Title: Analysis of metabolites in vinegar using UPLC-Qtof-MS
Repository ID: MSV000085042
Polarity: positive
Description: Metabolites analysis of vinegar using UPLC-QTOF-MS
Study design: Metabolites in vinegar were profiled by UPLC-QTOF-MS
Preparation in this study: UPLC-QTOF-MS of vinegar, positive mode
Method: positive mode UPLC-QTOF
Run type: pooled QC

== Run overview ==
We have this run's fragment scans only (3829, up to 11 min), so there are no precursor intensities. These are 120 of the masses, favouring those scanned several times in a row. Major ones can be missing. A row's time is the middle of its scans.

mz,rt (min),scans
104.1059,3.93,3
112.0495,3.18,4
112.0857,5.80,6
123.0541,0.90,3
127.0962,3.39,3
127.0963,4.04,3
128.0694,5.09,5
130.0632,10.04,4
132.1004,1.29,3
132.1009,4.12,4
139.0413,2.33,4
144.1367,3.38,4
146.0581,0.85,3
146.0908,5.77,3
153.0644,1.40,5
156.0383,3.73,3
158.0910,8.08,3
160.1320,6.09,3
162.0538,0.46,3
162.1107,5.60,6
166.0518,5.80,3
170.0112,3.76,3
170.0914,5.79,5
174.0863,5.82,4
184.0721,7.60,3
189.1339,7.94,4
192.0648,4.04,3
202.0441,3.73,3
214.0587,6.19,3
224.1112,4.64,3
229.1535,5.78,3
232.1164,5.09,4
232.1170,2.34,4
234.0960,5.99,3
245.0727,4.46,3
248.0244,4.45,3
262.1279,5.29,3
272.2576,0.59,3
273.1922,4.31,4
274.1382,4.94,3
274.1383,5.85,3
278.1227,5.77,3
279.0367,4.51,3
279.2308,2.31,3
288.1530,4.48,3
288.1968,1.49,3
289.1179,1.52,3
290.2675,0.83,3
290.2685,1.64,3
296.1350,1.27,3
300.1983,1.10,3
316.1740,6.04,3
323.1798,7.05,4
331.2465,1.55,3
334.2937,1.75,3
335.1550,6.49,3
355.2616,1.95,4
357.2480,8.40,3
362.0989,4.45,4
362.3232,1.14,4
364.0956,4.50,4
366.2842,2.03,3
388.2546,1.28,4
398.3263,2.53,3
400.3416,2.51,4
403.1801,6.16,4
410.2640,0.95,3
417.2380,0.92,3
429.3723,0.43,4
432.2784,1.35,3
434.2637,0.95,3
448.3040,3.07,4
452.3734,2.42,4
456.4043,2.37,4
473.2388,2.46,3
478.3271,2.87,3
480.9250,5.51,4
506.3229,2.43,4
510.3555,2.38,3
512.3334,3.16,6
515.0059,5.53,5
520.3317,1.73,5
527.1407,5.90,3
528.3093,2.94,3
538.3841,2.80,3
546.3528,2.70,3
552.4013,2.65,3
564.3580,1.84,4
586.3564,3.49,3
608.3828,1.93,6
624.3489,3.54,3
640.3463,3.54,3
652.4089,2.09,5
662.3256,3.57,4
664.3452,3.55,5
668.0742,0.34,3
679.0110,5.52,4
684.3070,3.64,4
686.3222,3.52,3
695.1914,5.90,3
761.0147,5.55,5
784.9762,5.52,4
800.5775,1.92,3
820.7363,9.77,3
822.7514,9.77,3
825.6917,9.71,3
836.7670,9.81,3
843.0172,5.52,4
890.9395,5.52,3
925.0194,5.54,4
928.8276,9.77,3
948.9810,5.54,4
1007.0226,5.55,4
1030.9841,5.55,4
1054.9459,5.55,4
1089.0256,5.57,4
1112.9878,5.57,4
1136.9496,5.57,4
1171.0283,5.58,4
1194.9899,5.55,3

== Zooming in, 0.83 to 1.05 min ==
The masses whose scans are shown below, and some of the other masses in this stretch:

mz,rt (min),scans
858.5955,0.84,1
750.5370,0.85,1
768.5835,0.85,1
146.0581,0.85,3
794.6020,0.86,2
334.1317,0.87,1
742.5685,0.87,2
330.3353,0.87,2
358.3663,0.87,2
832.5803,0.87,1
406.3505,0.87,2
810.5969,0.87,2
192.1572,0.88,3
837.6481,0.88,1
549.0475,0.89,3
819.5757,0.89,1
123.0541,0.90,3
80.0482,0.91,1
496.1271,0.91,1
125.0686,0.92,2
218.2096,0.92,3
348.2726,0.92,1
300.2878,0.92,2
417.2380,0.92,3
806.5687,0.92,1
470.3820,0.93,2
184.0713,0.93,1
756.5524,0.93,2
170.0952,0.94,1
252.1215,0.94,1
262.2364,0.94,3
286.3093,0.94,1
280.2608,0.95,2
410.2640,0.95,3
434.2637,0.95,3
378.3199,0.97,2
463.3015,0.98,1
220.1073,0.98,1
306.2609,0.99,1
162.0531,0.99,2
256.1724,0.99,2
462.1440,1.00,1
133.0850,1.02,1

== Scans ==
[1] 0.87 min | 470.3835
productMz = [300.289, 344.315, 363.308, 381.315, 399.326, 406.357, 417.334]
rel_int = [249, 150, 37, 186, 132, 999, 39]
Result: Ion formula C27H52NO5+; adduct and structure open. A better scan would help confirm this. Some main peaks are unassigned, so the spectrum may be mixed.

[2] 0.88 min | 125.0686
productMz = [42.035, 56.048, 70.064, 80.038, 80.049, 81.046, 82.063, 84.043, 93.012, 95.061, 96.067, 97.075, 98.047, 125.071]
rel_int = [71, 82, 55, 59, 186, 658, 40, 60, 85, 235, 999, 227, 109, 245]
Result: C6H9N2O+; most likely C6H8N2O as [M+H]+. No structure assigned. (p = 0.83).
Annotated peaks:
- m/z 42.035 C2H4N+
- m/z 56.048 C3H6N+
- m/z 70.064 C4H8N+
- m/z 80.049 C5H6N+
- m/z 81.046 C4H5N2+
- m/z 84.043 C4H6NO+
- m/z 95.061 C5H7N2+
- m/z 97.075 C5H9N2+
- m/z 125.071 precursor

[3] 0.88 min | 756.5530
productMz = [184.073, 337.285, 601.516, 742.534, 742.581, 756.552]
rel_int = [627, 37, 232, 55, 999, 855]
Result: Fragments are those of a phosphatidylcholine. Mass fits PC 34:3, C42H78NO8P, as [M+H]+. Only the total of carbons and double bonds is known.
Annotated peaks:
- m/z 184.073 C5H15NO4P+
- m/z 601.516 C39H69O4+
- m/z 742.534 C41H77NO8P+
- m/z 756.552 precursor

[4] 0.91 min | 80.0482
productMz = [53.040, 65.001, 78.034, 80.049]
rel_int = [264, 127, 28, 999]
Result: Ion formula C5H6N+; adduct and structure open. Possibly formed in the source. (p = 0.98).
Annotated peaks:
- m/z 53.040 C4H5+
- m/z 80.049 precursor

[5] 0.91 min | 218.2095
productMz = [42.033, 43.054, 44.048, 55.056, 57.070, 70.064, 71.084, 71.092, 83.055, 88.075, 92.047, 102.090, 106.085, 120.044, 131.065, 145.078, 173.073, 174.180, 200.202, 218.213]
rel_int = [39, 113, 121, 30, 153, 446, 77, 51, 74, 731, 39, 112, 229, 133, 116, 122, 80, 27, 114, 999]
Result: [M+H]+ of C12H27NO2; best candidate, uncertain: 2-[2-hydroxyethyl(octyl)amino]ethanol, CCCCCCCCN(CCO)CCO. (p = 0.56). Class: Organonitrogen compounds.
Ranked candidates:
- 2-[2-hydroxyethyl(octyl)amino]ethanol, CCCCCCCCN(CCO)CCO as [M+H]+, p=56%
- Dodecanoic acid, CCCCCCCCCCCC(=O)O as [M+NH4]+, p=7%
- something else, p=37%
Annotated peaks:
- m/z 42.033 C2H4N+
- m/z 43.054 C3H7+
- m/z 44.048 C2H6N+
- m/z 55.056 C4H7+
- m/z 57.070 C4H9+
- m/z 70.064 C4H8N+
- m/z 71.084 C5H11+
- m/z 88.075 C4H10NO+
- m/z 102.090 C5H12NO+
- m/z 106.085 C4H12NO2+
- m/z 200.202 C12H26NO+
- m/z 218.213 precursor

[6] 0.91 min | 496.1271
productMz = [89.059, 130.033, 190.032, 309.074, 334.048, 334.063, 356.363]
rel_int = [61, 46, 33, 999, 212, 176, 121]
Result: By mass alone: 89.059 C4H9O2+. Formula candidates: C22H26NO10S+ 0.12. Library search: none.

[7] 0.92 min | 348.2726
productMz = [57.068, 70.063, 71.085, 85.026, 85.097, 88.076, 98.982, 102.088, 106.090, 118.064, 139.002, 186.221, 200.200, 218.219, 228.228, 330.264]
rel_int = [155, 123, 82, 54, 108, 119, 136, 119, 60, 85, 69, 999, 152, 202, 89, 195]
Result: Ion formula probably C18H38NO5+. (p = 0.65).
Ranked candidates for C18H37NO5 [M+H]+:
- 2-(dodecylamino)-6-(hydroxymethyl)oxane-3,4,5-triol, CCCCCCCCCCCCNC1OC(CO)C(O)C(O)C1O, p=29%
- something else, p=71%
Annotated peaks:
- m/z 57.068 C4H9+
- m/z 70.063 C4H8N+
- m/z 71.085 C5H11+
- m/z 88.076 C4H10NO+
- m/z 118.064 C8H8N+
- m/z 186.221 C12H28N+
- m/z 200.200 C12H26NO+
- m/z 330.264 C18H36NO4+

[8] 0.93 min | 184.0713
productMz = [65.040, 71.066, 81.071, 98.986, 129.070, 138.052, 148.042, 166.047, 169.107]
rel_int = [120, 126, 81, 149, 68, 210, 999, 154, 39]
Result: Ion formula probably C5H15NO4P+. Possibly formed in the source. Some main peaks are unassigned, so the spectrum may be mixed.

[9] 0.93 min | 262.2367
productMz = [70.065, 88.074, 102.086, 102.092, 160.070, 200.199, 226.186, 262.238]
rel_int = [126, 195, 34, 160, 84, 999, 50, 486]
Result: [M+H]+ of C14H31NO3; best candidate, uncertain: 2-[2-(2-hydroxyethoxy)ethyl-octylamino]ethanol, CCCCCCCCN(CCO)CCOCCO. (p = 0.69). Class: Organonitrogen compounds.
Ranked candidates for C14H31NO3 [M+H]+:
- 2-[2-(2-hydroxyethoxy)ethyl-octylamino]ethanol, CCCCCCCCN(CCO)CCOCCO, p=69%
- something else, p=31%
Annotated peaks:
- m/z 70.065 C4H8N+
- m/z 88.074 C4H10NO+
- m/z 102.092 C5H12NO+
- m/z 200.199 C12H26NO+
- m/z 262.238 precursor

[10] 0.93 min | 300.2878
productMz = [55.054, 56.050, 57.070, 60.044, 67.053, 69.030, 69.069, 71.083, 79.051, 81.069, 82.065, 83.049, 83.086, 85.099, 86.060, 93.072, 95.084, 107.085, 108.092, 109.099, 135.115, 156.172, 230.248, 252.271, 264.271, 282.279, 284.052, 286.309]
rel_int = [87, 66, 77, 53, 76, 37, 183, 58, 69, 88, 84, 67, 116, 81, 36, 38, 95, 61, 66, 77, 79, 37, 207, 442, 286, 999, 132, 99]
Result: C18H38NO2+; most likely C18H37NO2 as [M+H]+. No structure assigned. (p = 0.94).
Annotated peaks:
- m/z 55.054 C4H7+
- m/z 56.050 C3H6N+
- m/z 57.070 C4H9+
- m/z 60.044 C2H6NO+
- m/z 67.053 C5H7+
- m/z 69.069 C5H9+
- m/z 81.069 C6H9+
- m/z 82.065 C5H8N+
- m/z 83.049 C5H7O+
- m/z 83.086 C6H11+
- m/z 85.099 C6H13+
- m/z 95.084 C7H11+
- m/z 107.085 C8H11+
- m/z 135.115 C10H15+
- m/z 230.248 C14H32NO+
- m/z 282.279 C18H36NO+

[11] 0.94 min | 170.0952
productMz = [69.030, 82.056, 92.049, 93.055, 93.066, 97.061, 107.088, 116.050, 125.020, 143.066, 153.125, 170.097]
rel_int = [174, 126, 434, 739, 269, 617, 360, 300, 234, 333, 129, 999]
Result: Ion formula probably C12H12N+.

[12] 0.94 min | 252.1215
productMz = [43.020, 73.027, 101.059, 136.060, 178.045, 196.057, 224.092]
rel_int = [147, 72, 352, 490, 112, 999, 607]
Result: Losses from the precursor: C2H4 to 224.092, C4H8 to 196.057. Formula candidates: C13H18NO4+ 0.77. If right, neutral C13H17NO4, [M+H]+. Under C13H18NO4+: assigned product ions: 224.092 C11H14NO4+, 196.057 C9H10NO4+, 136.060 C4H10NO4+, 101.059 C5H9O2+, 73.027 C3H5O2+. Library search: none.

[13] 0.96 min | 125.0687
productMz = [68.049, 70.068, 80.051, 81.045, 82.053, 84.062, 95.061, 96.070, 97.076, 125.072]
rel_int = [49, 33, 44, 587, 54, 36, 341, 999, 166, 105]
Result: C6H9N2O+; most likely C6H8N2O as [M+H]+. No structure assigned.

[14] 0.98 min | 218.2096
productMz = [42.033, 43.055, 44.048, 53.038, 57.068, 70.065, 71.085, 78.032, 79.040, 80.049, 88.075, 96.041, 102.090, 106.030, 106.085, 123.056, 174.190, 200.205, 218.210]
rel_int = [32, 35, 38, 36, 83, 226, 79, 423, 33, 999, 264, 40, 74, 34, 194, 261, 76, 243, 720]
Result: Ion formula probably C12H28NO2+.

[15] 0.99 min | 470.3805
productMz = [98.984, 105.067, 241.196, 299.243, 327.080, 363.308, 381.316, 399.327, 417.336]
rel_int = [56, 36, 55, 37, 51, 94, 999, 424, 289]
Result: C27H52NO5+; most likely C27H48O5 as [M+NH4]+. No structure assigned. (p = 0.97). Class: Steroids and steroid derivatives.
Ranked candidates for C27H48O5 [M+NH4]+:
- 5b-Cholestane-3a,7a,12a,23R,25-pentol, CC(CC(O)CC(C)(C)O)C1CCC2C3C(O)CC4CC(O)CCC4(C)C3CC(O)C12C, p=12%
- 5beta-Bufol, CC(CCCC(C)(O)CO)C1CCC2C3C(O)CC4CC(O)CCC4(C)C3CC(O)C12C, p=11%
- 5b-Cholestane-3a,7a,12a,24,25-pentol, CC(CCC(O)C(C)(C)O)C1CCC2C3C(O)CC4CC(O)CCC4(C)C3CC(O)C12C, p=6%
- something else, p=71%
Annotated peaks:
- m/z 241.196 C18H25+
- m/z 363.308 C20H43O5+
- m/z 381.316 C27H41O+
- m/z 399.327 C27H43O2+
- m/z 417.336 C27H45O3+

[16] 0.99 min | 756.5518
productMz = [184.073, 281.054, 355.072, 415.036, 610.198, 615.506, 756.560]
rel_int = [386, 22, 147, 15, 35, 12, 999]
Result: Fragments are those of a phosphatidylcholine. Mass fits PC 34:3, C42H78NO8P, as [M+H]+.
Annotated peaks:
- m/z 281.054 C13H14O5P+

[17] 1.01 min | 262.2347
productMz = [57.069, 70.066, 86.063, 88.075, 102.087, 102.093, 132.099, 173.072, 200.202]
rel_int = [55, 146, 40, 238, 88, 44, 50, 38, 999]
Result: By mass alone: 88.075 C4H10NO+, 57.069 C4H9+. No formula scored well. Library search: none.

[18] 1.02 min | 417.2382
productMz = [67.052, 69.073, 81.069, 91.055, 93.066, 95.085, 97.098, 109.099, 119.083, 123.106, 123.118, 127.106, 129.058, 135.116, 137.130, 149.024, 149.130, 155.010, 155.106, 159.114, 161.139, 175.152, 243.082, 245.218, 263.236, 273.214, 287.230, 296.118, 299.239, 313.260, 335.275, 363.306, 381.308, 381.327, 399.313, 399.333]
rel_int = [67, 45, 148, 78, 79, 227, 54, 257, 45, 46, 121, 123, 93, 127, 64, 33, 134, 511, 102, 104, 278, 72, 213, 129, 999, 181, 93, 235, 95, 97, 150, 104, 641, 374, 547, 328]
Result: Ion formula probably C21H38O6P+. Some main peaks are unassigned, so the spectrum may be mixed.

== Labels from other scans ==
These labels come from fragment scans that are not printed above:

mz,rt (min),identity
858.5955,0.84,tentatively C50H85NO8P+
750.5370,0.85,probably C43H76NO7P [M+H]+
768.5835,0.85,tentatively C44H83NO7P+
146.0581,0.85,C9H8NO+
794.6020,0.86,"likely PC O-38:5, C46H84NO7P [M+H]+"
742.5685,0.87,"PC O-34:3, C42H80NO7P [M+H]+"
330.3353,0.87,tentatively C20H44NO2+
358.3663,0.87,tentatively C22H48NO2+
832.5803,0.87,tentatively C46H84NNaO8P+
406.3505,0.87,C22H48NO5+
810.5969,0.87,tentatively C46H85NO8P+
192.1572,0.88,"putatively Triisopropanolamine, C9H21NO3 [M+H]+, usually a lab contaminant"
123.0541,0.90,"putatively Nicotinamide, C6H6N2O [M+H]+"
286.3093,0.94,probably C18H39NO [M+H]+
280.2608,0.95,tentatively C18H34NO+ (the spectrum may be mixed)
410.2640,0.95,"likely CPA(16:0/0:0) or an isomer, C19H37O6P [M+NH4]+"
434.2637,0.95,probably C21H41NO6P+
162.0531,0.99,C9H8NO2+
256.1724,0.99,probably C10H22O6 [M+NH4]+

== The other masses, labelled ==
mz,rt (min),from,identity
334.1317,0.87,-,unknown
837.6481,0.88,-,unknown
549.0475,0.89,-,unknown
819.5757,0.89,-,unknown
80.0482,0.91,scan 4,probably C5H6N+
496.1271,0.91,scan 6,unknown
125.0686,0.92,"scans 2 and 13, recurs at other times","probably C6H8N2O [M+H]+ (perhaps background, or a peak's tail)"
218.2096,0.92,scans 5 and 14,"tentatively 2-[2-hydroxyethyl(octyl)amino]ethanol, C12H27NO2 [M+H]+, usually a lab contaminant"
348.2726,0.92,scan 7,tentatively C18H38NO5+
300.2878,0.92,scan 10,probably C18H37NO2 [M+H]+
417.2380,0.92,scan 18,tentatively C21H38O6P+ (the spectrum may be mixed)
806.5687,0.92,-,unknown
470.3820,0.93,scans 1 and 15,probably C27H48O5 [M+NH4]+
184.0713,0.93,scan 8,tentatively C5H15NO4P+ (the spectrum may be mixed)
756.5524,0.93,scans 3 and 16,"PC 34:3, C42H78NO8P [M+H]+"
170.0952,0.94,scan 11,tentatively C12H12N+
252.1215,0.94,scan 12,unknown
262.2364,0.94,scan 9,"tentatively 2-[2-(2-hydroxyethoxy)ethyl-octylamino]ethanol, C14H31NO3 [M+H]+, usually a lab contaminant"
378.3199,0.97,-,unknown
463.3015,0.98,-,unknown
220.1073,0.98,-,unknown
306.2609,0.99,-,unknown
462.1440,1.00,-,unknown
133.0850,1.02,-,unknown